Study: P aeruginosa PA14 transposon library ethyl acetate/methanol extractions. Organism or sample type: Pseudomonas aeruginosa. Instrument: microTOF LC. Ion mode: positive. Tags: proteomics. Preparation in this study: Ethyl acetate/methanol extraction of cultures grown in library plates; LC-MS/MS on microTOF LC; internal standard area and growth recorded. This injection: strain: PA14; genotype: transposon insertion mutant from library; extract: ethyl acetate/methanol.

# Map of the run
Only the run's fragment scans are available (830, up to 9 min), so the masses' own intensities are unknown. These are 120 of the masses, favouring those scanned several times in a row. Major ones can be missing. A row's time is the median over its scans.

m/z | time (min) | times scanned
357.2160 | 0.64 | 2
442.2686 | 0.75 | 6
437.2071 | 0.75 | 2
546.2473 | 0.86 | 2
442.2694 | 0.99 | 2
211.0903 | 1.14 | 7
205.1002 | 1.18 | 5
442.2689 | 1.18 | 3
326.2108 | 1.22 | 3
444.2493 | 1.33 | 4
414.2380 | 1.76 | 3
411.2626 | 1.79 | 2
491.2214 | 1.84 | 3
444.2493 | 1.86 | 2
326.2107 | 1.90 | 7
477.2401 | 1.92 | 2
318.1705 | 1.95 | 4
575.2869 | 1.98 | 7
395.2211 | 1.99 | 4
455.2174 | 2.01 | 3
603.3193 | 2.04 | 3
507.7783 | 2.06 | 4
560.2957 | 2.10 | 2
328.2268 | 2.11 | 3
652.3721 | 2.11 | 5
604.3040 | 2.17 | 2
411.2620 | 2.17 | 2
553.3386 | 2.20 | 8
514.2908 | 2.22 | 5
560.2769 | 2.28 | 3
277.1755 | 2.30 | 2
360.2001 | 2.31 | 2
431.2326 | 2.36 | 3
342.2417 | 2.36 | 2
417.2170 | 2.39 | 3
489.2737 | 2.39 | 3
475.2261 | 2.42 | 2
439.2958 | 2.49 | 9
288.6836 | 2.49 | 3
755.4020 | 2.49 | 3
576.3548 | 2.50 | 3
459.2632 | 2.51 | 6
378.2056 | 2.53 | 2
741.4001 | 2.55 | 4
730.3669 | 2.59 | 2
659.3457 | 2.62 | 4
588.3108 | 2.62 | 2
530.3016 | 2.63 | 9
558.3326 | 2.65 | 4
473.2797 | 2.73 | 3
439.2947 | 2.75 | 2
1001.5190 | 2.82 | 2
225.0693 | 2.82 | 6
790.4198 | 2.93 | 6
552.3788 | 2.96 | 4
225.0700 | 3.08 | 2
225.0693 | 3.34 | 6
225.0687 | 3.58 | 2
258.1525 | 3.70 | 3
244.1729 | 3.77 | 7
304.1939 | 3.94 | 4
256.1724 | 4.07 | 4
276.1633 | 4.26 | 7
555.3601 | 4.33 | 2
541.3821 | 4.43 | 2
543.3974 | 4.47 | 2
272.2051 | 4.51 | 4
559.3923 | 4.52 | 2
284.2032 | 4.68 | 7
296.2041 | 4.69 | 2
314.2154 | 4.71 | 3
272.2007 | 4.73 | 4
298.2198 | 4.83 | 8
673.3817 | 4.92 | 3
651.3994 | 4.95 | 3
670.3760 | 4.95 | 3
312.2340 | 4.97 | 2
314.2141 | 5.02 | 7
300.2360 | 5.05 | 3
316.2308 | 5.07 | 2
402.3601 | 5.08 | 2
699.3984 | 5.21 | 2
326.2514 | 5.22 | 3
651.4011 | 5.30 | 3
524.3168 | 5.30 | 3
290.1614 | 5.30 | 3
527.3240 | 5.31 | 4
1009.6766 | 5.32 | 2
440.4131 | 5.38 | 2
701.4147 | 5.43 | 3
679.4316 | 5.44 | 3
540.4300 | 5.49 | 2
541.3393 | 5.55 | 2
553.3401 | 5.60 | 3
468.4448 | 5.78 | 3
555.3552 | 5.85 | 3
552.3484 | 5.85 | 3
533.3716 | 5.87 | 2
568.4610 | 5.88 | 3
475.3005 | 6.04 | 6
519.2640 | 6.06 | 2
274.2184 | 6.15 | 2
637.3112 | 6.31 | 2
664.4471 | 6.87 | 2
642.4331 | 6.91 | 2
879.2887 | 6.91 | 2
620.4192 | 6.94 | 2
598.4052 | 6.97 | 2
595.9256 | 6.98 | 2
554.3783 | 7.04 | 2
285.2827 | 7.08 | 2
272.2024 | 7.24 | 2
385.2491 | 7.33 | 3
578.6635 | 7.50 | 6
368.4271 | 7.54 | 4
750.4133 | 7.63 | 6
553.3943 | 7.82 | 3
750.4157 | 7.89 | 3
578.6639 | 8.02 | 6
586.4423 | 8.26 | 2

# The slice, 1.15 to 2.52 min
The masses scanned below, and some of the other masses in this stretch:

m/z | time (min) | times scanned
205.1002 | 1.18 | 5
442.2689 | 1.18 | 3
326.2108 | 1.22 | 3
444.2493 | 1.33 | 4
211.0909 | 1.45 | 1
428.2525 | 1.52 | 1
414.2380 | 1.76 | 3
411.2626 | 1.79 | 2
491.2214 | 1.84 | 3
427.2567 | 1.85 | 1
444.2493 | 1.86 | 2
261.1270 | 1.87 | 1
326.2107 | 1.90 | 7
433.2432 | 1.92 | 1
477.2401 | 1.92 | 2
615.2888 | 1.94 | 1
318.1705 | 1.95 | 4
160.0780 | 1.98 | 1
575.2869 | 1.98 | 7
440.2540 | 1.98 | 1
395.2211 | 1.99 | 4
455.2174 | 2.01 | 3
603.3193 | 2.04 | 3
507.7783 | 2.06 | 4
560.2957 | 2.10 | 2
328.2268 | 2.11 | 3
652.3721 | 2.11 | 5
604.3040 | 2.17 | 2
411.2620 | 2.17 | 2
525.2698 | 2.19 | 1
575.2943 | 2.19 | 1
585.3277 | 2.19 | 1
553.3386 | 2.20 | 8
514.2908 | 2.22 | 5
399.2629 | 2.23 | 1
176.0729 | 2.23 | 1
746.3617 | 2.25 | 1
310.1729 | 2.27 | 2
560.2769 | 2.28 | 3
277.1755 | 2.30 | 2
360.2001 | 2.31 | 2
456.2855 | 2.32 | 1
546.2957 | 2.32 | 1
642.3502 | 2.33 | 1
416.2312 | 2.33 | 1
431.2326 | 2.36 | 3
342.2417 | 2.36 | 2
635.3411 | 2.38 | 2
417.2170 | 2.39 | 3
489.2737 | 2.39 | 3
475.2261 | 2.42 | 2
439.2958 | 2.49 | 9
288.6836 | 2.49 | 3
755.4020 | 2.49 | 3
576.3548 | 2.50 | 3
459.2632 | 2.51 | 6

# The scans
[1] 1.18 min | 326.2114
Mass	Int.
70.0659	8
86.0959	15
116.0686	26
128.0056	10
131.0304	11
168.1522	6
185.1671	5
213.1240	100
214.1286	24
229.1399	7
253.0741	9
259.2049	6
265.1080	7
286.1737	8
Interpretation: [M+H]+ of C16H27N3O4; a weak lead is Ile-Pro-Pro, CCC(C)C(N)C(=O)N1CCCC1C(=O)N1CCCC1C(=O)O or something close to it. Confidence 0.51. Class: Polypeptides.
Peak assignments:
- 286.1737: C13H24N3O4+ (C3H4 lost)
- 213.1240: C10H17N2O3+
- 86.0959: C5H12N+
- 70.0659: C4H8N+
Possible structures for C16H27N3O4 [M+H]+ (probability):
- Ile-Pro-Pro, CCC(C)C(N)C(=O)N1CCCC1C(=O)N1CCCC1C(=O)O, p=32%
- Leu-Pro-Pro, CC(C)CC(N)C(=O)N1CCCC1C(=O)N1CCCC1C(=O)O, p=26%
- something else, p=42%

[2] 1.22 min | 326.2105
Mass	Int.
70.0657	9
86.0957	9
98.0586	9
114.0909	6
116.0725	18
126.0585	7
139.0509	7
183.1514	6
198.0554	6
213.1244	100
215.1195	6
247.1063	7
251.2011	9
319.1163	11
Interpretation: Best ion formula, uncertain: C16H28N3O4+. Confidence 0.54.
Peak assignments:
- 215.1195: C13H15N2O+
- 213.1244: C10H17N2O3+
- 139.0509: C6H7N2O2+
- 114.0909: C6H12NO+
- 98.0586: C5H8NO+
- 86.0957: C5H12N+
- 70.0657: C4H8N+
Possible structures for C16H27N3O4 [M+H]+ (probability):
- Ile-Pro-Pro, CCC(C)C(N)C(=O)N1CCCC1C(=O)N1CCCC1C(=O)O, p=35%
- Leu-Pro-Pro, CC(C)CC(N)C(=O)N1CCCC1C(=O)N1CCCC1C(=O)O, p=14%
- something else, p=51%

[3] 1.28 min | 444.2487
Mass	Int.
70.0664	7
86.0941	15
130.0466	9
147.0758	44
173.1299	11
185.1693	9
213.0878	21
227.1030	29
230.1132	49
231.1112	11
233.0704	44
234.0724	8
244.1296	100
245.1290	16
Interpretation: C19H34N5O7+; most likely C19H33N5O7 as [M+H]+. No structure assigned. A better scan would help confirm this. Confidence 0.75.
Peak assignments:
- 244.1296: C10H18N3O4+
- 233.0704: C15H9N2O+
- 230.1132: C9H16N3O4+
- 227.1030: C10H15N2O4+
- 213.0878: C9H13N2O4+
- 173.1299: C8H17N2O2+
- 147.0758: C5H11N2O3+
- 70.0664: C4H8N+
Possible structures for C19H33N5O7 [M+H]+ (probability):
- CC(C)C(NC(=O)C1CCCN1C(=O)C(NC(=O)C(N)CCC(N)=O)C(C)O)C(=O)O (in silico), p=10%
- something else, p=90%

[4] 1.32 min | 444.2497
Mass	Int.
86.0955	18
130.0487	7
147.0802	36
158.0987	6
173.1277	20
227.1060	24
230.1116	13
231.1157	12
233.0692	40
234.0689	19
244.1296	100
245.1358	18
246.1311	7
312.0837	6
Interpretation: Best ion formula, uncertain: C19H34N5O7+. A better scan would help confirm this. Confidence 0.73.
Peak assignments:
- 246.1311: C11H20NO5+
- 244.1296: C10H18N3O4+
- 234.0689: C14H8N3O+
- 227.1060: C15H15O2+
- 173.1277: C8H17N2O2+
- 147.0802: C10H11O+
- 86.0955: C5H12N+

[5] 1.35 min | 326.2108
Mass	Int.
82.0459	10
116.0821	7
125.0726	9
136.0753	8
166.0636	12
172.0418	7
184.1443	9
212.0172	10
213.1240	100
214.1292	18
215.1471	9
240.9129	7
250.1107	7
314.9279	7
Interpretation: [M+H]+ of C16H27N3O4; a weak lead is Ile-Pro-Pro, CCC(C)C(N)C(=O)N1CCCC1C(=O)N1CCCC1C(=O)O or something close to it. Confidence 0.50. Class: Polypeptides. A better scan would help confirm this.
Peak assignments:
- 213.1240: C10H17N2O3+
- 184.1443: C9H18N3O+
- 166.0636: C12H8N+
- 136.0753: C8H10NO+
- 125.0726: C6H9N2O+
- 116.0821: C4H10N3O+
Possible structures for C16H27N3O4 [M+H]+ (probability):
- Ile-Pro-Pro, CCC(C)C(N)C(=O)N1CCCC1C(=O)N1CCCC1C(=O)O, p=28%
- Leu-Pro-Pro, CC(C)CC(N)C(=O)N1CCCC1C(=O)N1CCCC1C(=O)O, p=24%
- something else, p=48%

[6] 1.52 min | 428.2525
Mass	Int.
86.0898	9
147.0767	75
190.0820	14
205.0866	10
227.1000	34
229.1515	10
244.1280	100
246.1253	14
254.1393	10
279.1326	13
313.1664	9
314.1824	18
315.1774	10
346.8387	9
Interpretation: C19H34N5O6+; most likely C19H33N5O6 as [M+H]+. No structure assigned. Confidence 0.84. Class: Polypeptides. A better scan would help confirm this.
Peak assignments:
- 315.1774: C16H27O6+
- 314.1824: C13H24N5O4+
- 254.1393: C13H20NO4+
- 205.0866: C12H13O3+
- 190.0820: C6H12N3O4+
- 147.0767: C5H11N2O3+
Possible structures for C19H33N5O6 [M+H]+ (probability):
- CCC(C)C(NC(=O)C(C)N)C(=O)N1CCCC1C(=O)NC(CCC(N)=O)C(=O)O (in silico), p=8%
- CC(C)CC(NC(=O)C(C)N)C(=O)N1CCCC1C(=O)NC(CCC(N)=O)C(=O)O (in silico), p=6%
- something else, p=86%

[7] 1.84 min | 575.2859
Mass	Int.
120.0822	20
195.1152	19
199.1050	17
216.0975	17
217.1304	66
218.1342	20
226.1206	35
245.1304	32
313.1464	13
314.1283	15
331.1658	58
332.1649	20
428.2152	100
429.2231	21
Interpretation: [M+H]+ of C27H38N6O8; a weak lead is NC(=O)CCC(NC(=O)C1CCCN1C(=O)C1CCCN1C(=O)C(N)Cc1ccccc1)C(=O)NC(CO)C(=O)O or something close to it. A better scan would help confirm this. Confidence 0.53.
Peak assignments:
- 332.1649: C22H22NO2+
- 217.1304: C8H17N4O3+
- 216.0975: C8H14N3O4+
- 199.1050: C4H15N4O5+
- 195.1152: C15H15+
- 120.0822: C8H10N+

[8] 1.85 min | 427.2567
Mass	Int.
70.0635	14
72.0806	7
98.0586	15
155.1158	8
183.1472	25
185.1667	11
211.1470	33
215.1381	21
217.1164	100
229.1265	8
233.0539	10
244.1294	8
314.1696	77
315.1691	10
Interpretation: Best ion formula, uncertain: C20H35N4O6+. Confidence 0.58.
Peak assignments:
- 314.1696: C14H24N3O5+
- 244.1294: C10H18N3O4+
- 217.1164: C9H17N2O4+
- 215.1381: C10H19N2O3+
- 211.1470: C16H19+
- 185.1667: C10H21N2O+
- 183.1472: C10H19N2O+
- 72.0806: C4H10N+
- 70.0635: C4H8N+

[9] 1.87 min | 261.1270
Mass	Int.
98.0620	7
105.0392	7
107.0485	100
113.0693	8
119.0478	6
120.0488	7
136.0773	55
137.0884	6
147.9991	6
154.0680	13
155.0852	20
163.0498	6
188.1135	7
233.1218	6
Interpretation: Likely cyclo(tyrosyl-prolyl), O=C1NC(Cc2ccc(O)cc2)C(=O)N2CCCC12 or a close isomer (C14H16N2O3, [M+H]+). Confidence 0.84. Class: Carboxylic acids and derivatives.
Peak assignments:
- 163.0498: C8H7N2O2+ (C6H10O lost)
- 155.0852: C12H11+
- 136.0773: C8H10NO+
- 119.0478: C8H7O+
- 113.0693: C5H9N2O+
- 107.0485: C7H7O+

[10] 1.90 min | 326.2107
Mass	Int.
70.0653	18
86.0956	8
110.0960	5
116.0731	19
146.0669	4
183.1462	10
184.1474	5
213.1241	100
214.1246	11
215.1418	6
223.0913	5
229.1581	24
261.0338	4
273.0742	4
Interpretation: Best ion formula, uncertain: C16H28N3O4+. Confidence 0.51.
Peak assignments:
- 215.1418: C15H19O+
- 213.1241: C10H17N2O3+
- 110.0960: C7H12N+
- 86.0956: C5H12N+
- 70.0653: C4H8N+
Possible structures for C16H27N3O4 [M+H]+ (probability):
- Ile-Pro-Pro, CCC(C)C(N)C(=O)N1CCCC1C(=O)N1CCCC1C(=O)O, p=37%
- Leu-Pro-Pro, CC(C)CC(N)C(=O)N1CCCC1C(=O)N1CCCC1C(=O)O, p=9%
- something else, p=54%

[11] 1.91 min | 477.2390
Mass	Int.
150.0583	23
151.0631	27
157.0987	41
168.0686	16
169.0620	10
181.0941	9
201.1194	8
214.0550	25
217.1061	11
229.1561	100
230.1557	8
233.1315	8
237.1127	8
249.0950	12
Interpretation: C20H37N4O7S+; most likely C20H36N4O7S as [M+H]+. No structure assigned. Confidence 0.86. Class: Polypeptides. A better scan would help confirm this.
Peak assignments:
- 214.0550: C9H12NO3S+
- 181.0941: C4H13N4O4+
- 169.0620: C7H9N2O3+
- 168.0686: C5H14NO3S+
- 157.0987: C7H13N2O2+
- 150.0583: C5H12NO2S+
Possible structures for C20H36N4O7S [M+H]+ (probability):
- CCC(C)C(NC(=O)C1CCCN1C(=O)C(CCS(C)=O)NC(=O)C(N)C(C)O)C(=O)O (in silico), p=7%
- CC(C)CC(NC(=O)C1CCCN1C(=O)C(CCS(C)=O)NC(=O)C(N)C(C)O)C(=O)O (in silico), p=3%
- something else, p=90%

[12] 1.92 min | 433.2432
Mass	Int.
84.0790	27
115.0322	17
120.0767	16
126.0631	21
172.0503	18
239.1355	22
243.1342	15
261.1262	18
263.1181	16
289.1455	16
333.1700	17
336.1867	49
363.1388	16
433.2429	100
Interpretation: Best ion formula, uncertain: C20H34N4NaO5+. This ion alone may not settle the call. Confidence 0.74.
Peak assignments:
- 433.2429: precursor
- 336.1867: C15H27N3NaO4+ (C5H7NO lost)
- 263.1181: C17H15N2O+
- 172.0503: C9H6N3O+
- 126.0631: C3H9N3NaO+
- 84.0790: C5H10N+

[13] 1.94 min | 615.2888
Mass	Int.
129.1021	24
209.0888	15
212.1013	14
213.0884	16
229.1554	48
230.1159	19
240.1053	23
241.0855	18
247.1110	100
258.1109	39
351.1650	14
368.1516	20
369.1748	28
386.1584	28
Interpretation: C26H43N6O9S+; most likely C26H42N6O9S as [M+H]+. No structure assigned. A better scan would help confirm this. Confidence 0.74.
Peak assignments:
- 229.1554: C11H21N2O3+
- 209.0888: C5H13N4O5+
- 129.1021: C6H13N2O+
Possible structures for C26H42N6O9S [M+H]+ (probability):
- CSCCC(NC(=O)C1CCCN1C(=O)C(CCC(=O)O)NC(=O)C(CCCCN)NC(=O)C1CCC(=O)N1)C(=O)O (in silico), p=17%
- something else, p=83%

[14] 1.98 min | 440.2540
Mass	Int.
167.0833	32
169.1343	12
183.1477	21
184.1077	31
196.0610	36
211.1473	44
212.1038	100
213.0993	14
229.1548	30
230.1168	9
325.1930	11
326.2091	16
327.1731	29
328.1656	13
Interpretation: C20H34N5O6+; most likely C20H33N5O6 as [M+H]+. No structure assigned. A better scan would help confirm this. Confidence 0.85.
Peak assignments:
- 328.1656: C18H22N3O3+
- 327.1731: C19H23N2O3+
- 326.2091: C16H28N3O4+
- 230.1168: C14H16NO2+
- 229.1548: C11H21N2O3+
- 213.0993: C8H13N4O3+
- 212.1038: C9H14N3O3+
- 211.1473: C16H19+
- 184.1077: C8H14N3O2+
- 169.1343: C9H17N2O+
- 167.0833: C8H11N2O2+
Possible structures for C20H33N5O6 [M+H]+ (probability):
- CCC(C)C(N)C(=O)N1CCCC1C(=O)NC(CC(N)=O)C(=O)N1CCCC1C(=O)O (in silico), p=5%
- CC(C)CC(N)C(=O)N1CCCC1C(=O)NC(CC(N)=O)C(=O)N1CCCC1C(=O)O (in silico), p=5%
- something else, p=90%

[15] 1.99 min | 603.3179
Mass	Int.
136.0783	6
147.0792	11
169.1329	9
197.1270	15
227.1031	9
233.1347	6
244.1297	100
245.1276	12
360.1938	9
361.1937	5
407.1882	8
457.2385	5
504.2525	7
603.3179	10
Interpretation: Best ion formula, uncertain: C29H43N6O8+. A better scan would help confirm this. Confidence 0.60.
Peak assignments:
- 603.3179: precursor
- 245.1276: C14H17N2O2+
- 244.1297: C10H18N3O4+
- 169.1329: C9H17N2O+
Possible structures for C29H42N6O8 [M+H]+ (probability):
- CC(C)C(N)C(=O)N1CCCC1C(=O)NC(Cc1ccc(O)cc1)C(=O)N1CCCC1C(=O)NC(CCC(N)=O)C(=O)O, p=23%
- something else, p=77%

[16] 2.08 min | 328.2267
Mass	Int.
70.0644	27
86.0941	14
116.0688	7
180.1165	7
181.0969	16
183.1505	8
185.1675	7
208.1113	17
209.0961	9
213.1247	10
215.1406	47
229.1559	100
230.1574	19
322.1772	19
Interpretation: Best ion formula, uncertain: C16H30N3O4+. A better scan would help confirm this. Confidence 0.85.
Peak assignments:
- 229.1559: C11H21N2O3+ (C5H9NO lost)
- 213.1247: C10H17N2O3+
- 183.1505: C10H19N2O+
- 181.0969: C9H13N2O2+
- 116.0688: C5H10NO2+
- 70.0644: C4H8N+
Possible structures for C16H29N3O4 [M+H]+ (probability):
- Ile-Val-Pro, CCC(C)C(N)C(=O)NC(C(=O)N1CCCC1C(=O)O)C(C)C, p=12%
- Leu-Val-Pro, CC(C)CC(N)C(=O)NC(C(=O)N1CCCC1C(=O)O)C(C)C, p=11%
- Val-Ile-Pro, CCC(C)C(NC(=O)C(N)C(C)C)C(=O)N1CCCC1C(=O)O, p=8%
- Val-Leu-Pro, CC(C)CC(NC(=O)C(N)C(C)C)C(=O)N1CCCC1C(=O)O, p=6%
- something else, p=63%

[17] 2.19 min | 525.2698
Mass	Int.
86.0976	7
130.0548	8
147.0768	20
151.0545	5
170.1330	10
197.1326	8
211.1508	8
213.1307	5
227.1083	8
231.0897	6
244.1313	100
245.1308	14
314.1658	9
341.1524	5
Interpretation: C23H37N6O8+; most likely C23H36N6O8 as [M+H]+. No structure assigned. Confidence 0.80. Class: Polypeptides. A better scan would help confirm this.
Peak assignments:
- 197.1326: C15H17+
- 151.0545: C12H7+
- 147.0768: C5H11N2O3+
- 86.0976: C5H12N+

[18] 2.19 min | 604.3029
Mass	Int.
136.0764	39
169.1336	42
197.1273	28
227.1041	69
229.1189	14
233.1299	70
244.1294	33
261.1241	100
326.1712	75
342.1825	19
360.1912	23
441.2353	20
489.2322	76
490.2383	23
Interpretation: Likely beta-casochemotide-1, CC(C)C(NC(=O)C1CCCN1C(=O)C(N)Cc1ccc(O)cc1)C(=O)NC(CCC(=O)O)C(=O)N1CCCC1C(=O)O or a close isomer (C29H41N5O9, [M+H]+). Confidence 0.72. Class: Polypeptides.
Peak assignments:
- 489.2322: C24H33N4O7+
- 342.1825: C19H24N3O3+
- 261.1241: C14H17N2O3+
- 244.1294: C10H18N3O4+
- 229.1189: C10H17N2O4+
- 197.1273: C10H17N2O2+
- 169.1336: C9H17N2O+
- 136.0764: C8H10NO+

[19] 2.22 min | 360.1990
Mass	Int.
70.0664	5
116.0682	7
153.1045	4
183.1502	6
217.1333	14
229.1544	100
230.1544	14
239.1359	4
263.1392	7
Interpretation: Best ion formula, uncertain: C16H30N3O4S+. A better scan would help confirm this. Confidence 0.63.
Peak assignments:
- 263.1392: C14H19N2O3+
- 230.1544: C15H20NO+
- 229.1544: C11H21N2O3+
- 217.1333: C13H17N2O+
- 183.1502: C10H19N2O+
- 70.0664: C4H8N+
Possible structures for C16H29N3O4S [M+H]+ (probability):
- Met-Pro-Ile, CCC(C)C(NC(=O)C1CCCN1C(=O)C(N)CCSC)C(=O)O, p=21%
- Met-Pro-Leu, CSCCC(N)C(=O)N1CCCC1C(=O)NC(CC(C)C)C(=O)O, p=5%
- CSCCC(N)C(=O)N1CCC(C(=O)NC(C(=O)O)C(C)C)CC1, p=3%
- something else, p=71%

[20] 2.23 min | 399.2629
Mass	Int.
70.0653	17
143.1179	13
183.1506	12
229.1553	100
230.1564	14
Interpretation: Best ion formula, uncertain: C19H35N4O5+. Confidence 0.58.
Peak assignments:
- 229.1553: C11H21N2O3+
- 183.1506: C10H19N2O+
- 143.1179: C7H15N2O+
- 70.0653: C4H8N+
Possible structures for C19H34N4O5 [M+H]+ (probability):
- CCC(C)C(NC(=O)C1CCCN1C(=O)C(NC(=O)C(C)N)C(C)C)C(=O)O, p=20%
- CCC(C)C(NC(=O)C1CCCN1C(=O)C(CC(C)C)NC(=O)CN)C(=O)O (in silico), p=3%
- something else, p=77%

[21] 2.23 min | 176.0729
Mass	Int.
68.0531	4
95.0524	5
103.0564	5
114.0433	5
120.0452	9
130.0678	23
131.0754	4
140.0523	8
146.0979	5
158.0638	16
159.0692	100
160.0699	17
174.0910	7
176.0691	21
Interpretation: Best ion formula, uncertain: C10H10NO2+. A better scan would help confirm this. Confidence 0.70.
Peak assignments:
- 176.0691: precursor
- 120.0452: C7H6NO+ (C3H4O lost)
Possible structures for C10H9NO2 [M+H]+ (probability):
- Cc1cc(O)c2ccccc2[n+]1[O-] (in silico), p=12%
- something else, p=88%

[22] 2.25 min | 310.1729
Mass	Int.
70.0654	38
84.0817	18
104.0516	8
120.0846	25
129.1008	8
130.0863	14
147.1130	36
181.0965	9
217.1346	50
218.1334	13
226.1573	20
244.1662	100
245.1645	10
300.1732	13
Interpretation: Best ion formula, uncertain: C19H21FN3+. A better scan would help confirm this. Much of the strong signal is not assigned to this ion.

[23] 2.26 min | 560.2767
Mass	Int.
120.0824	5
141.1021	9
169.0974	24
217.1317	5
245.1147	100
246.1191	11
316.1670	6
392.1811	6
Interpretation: Likely CC(N)C(=O)N1CCCC1C(=O)NC(Cc1ccccc1)C(=O)N1CCCC1C(=O)NC(CCC(=O)O)C(=O)O or a close isomer (C27H37N5O8, [M+H]+). Confidence 0.78. Class: Polypeptides.
Peak assignments:
- 169.0974: C8H13N2O2+
- 141.1021: C7H13N2O+
- 120.0824: C8H10N+

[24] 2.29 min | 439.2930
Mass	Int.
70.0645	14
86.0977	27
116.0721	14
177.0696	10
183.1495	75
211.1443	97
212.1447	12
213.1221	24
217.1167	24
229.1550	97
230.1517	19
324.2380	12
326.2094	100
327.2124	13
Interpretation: C22H39N4O5+; most likely C22H38N4O5 as [M+H]+. No structure assigned. Confidence 0.92. Class: Polypeptides. A better scan would help confirm this.
Peak assignments:
- 229.1550: C11H21N2O3+
- 217.1167: C9H17N2O4+
- 213.1221: C10H17N2O3+
- 211.1443: C11H19N2O2+
- 183.1495: C10H19N2O+
- 177.0696: C14H9+
- 116.0721: C5H10NO2+
- 86.0977: C5H12N+
- 70.0645: C4H8N+
Possible structures for C22H38N4O5 [M+H]+ (probability):
- CCC(C)C(N)C(=O)N1CCCC1C(=O)NC(CC(C)C)C(=O)N1CCCC1C(=O)O (in silico), p=6%
- CC(C)CC(N)C(=O)N1CCCC1C(=O)NC(CC(C)C)C(=O)N1CCCC1C(=O)O (in silico), p=6%
- CCC(C)C(NC(=O)C1CCCN1C(=O)C(N)CC(C)C)C(=O)N1CCCC1C(=O)O (in silico), p=4%
- something else, p=84%

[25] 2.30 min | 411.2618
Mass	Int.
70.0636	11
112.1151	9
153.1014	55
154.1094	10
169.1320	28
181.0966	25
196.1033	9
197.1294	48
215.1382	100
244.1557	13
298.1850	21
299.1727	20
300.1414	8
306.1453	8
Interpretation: Best ion formula, uncertain: C20H35N4O5+. A better scan would help confirm this. Confidence 0.70.
Peak assignments:
- 244.1557: C12H22NO4+
- 215.1382: C10H19N2O3+
- 197.1294: C10H17N2O2+
- 181.0966: C9H13N2O2+
- 169.1320: C9H17N2O+
- 153.1014: C8H13N2O+
- 70.0636: C4H8N+
Possible structures for C20H34N4O5 [M+H]+ (probability):
- CC(C)C(N)C(=O)NC(C(=O)N1CCCC1C(=O)N1CCCC1C(=O)O)C(C)C, p=31%
- something else, p=69%

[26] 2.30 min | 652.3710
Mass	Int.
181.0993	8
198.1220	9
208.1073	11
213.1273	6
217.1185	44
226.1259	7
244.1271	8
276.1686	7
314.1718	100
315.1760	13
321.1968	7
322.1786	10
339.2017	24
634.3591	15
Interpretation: C30H50N7O9+; most likely C30H49N7O9 as [M+H]+. No structure assigned. Confidence 0.87. Class: Polypeptides.
Peak assignments:
- 634.3591: C30H48N7O8+ (H2O lost)
- 321.1968: C21H25N2O+
- 213.1273: C15H17O+
- 208.1073: C10H14N3O2+
- 181.0993: C14H13+
Possible structures for C30H49N7O9 [M+H]+ (probability):
- CC(C)CC(NC(=O)C1CCCN1C(=O)C(N)CCC(N)=O)C(=O)N1CCCC1C(=O)N1CCCC1C(=O)NC(C(=O)O)C(C)O (in silico), p=13%
- something else, p=87%

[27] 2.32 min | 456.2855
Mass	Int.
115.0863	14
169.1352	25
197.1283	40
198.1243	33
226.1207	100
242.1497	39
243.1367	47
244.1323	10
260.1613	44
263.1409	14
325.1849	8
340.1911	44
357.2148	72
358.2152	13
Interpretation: C21H38N5O6+; most likely C21H37N5O6 as [M+H]+. No structure assigned. A better scan would help confirm this. Confidence 0.77.
Peak assignments:
- 358.2152: C20H28N3O3+
- 357.2148: C16H29N4O5+ (C5H9NO lost)
- 325.1849: C15H25N4O4+
- 244.1323: C15H18NO2+
- 242.1497: C11H20N3O3+
- 198.1243: C9H16N3O2+
- 197.1283: C10H17N2O2+
- 169.1352: C9H17N2O+
- 115.0863: C5H11N2O+
Possible structures for C21H37N5O6 [M+H]+ (probability):
- CC(C)CC(NC(=O)C(CCC(N)=O)NC(=O)C1CCCN1C(=O)C(N)C(C)C)C(=O)O (in silico), p=11%
- CCC(C)C(NC(=O)C(CCC(N)=O)NC(=O)C1CCCN1C(=O)C(N)C(C)C)C(=O)O (in silico), p=4%
- something else, p=85%

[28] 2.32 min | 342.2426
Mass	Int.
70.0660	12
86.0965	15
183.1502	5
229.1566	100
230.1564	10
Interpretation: C17H32N3O4+; most likely C17H31N3O4 as [M+H]+. No structure assigned. A better scan would help confirm this. Confidence 0.77.
Peak assignments:
- 230.1564: C15H20NO+
- 183.1502: C10H19N2O+
- 86.0965: C5H12N+
- 70.0660: C4H8N+
Possible structures for C17H31N3O4 [M+H]+ (probability):
- diprotin A, CCC(C)C(N)C(=O)N1CCCC1C(=O)NC(C(=O)O)C(C)CC, p=25%
- Ile-Pro-Leu, CCC(C)C(N)C(=O)N1CCCC1C(=O)NC(CC(C)C)C(=O)O, p=5%
- Leu-Pro-Ile, CCC(C)C(NC(=O)C1CCCN1C(=O)C(N)CC(C)C)C(=O)O, p=4%
- something else, p=66%

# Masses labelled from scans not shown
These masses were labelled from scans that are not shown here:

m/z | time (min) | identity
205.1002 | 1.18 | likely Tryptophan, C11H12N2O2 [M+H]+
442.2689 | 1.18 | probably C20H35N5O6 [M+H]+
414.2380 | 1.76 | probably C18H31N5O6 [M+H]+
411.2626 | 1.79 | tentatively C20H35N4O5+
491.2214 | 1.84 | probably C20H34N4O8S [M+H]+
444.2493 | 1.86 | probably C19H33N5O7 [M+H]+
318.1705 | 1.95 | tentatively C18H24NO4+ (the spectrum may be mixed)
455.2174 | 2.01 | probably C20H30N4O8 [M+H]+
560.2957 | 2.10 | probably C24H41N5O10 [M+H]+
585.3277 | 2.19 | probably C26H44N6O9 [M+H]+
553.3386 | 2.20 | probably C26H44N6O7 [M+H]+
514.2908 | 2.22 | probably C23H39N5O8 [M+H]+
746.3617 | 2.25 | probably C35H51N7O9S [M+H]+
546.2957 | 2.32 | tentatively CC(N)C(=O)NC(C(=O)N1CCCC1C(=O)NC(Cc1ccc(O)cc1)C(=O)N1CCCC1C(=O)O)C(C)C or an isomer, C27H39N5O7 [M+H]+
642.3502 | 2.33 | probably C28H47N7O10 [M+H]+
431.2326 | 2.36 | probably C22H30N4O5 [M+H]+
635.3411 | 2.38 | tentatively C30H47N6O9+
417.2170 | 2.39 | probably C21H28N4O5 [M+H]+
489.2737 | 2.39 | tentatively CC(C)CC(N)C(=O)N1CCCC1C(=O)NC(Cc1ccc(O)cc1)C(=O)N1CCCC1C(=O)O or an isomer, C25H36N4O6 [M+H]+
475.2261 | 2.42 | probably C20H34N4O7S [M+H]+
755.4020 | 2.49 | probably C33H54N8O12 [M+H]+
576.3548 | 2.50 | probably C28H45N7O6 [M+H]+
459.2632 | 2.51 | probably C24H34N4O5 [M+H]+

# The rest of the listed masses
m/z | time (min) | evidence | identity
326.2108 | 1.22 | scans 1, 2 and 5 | tentatively Ile-Pro-Pro or an isomer, C16H27N3O4 [M+H]+
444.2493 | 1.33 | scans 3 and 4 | probably C19H33N5O7 [M+H]+
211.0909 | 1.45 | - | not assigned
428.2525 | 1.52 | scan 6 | probably C19H33N5O6 [M+H]+
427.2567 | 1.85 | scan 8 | tentatively C20H35N4O6+
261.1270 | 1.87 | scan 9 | likely cyclo(tyrosyl-prolyl) or an isomer, C14H16N2O3 [M+H]+
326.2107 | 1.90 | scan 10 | tentatively C16H28N3O4+
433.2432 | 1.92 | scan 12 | tentatively C20H34N4NaO5+
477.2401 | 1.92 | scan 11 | probably C20H36N4O7S [M+H]+
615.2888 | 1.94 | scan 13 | probably C26H42N6O9S [M+H]+
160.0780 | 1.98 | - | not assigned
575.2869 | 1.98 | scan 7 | tentatively NC(=O)CCC(NC(=O)C1CCCN1C(=O)C1CCCN1C(=O)C(N)Cc1ccccc1)C(=O)NC(CO)C(=O)O or an isomer, C27H38N6O8 [M+H]+
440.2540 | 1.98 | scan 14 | probably C20H33N5O6 [M+H]+
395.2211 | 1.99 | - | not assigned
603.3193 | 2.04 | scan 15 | tentatively C29H43N6O8+
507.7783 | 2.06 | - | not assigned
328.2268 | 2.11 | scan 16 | tentatively C16H30N3O4+
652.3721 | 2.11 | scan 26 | probably C30H49N7O9 [M+H]+
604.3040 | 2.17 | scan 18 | likely beta-casochemotide-1 or an isomer, C29H41N5O9 [M+H]+
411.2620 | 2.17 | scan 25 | tentatively C20H35N4O5+
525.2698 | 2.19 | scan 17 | probably C23H36N6O8 [M+H]+
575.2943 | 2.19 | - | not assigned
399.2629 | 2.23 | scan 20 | tentatively C19H35N4O5+
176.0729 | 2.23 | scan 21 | tentatively C10H10NO2+
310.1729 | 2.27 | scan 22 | tentatively C19H21FN3+ (the spectrum may be mixed)
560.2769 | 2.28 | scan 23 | likely CC(N)C(=O)N1CCCC1C(=O)NC(Cc1ccccc1)C(=O)N1CCCC1C(=O)NC(CCC(=O)O)C(=O)O or an isomer, C27H37N5O8 [M+H]+
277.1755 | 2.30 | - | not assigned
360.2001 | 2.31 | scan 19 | tentatively C16H30N3O4S+
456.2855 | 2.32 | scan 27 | probably C21H37N5O6 [M+H]+
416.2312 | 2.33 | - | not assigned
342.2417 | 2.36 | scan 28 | probably C17H31N3O4 [M+H]+
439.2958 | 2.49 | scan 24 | probably C22H38N4O5 [M+H]+
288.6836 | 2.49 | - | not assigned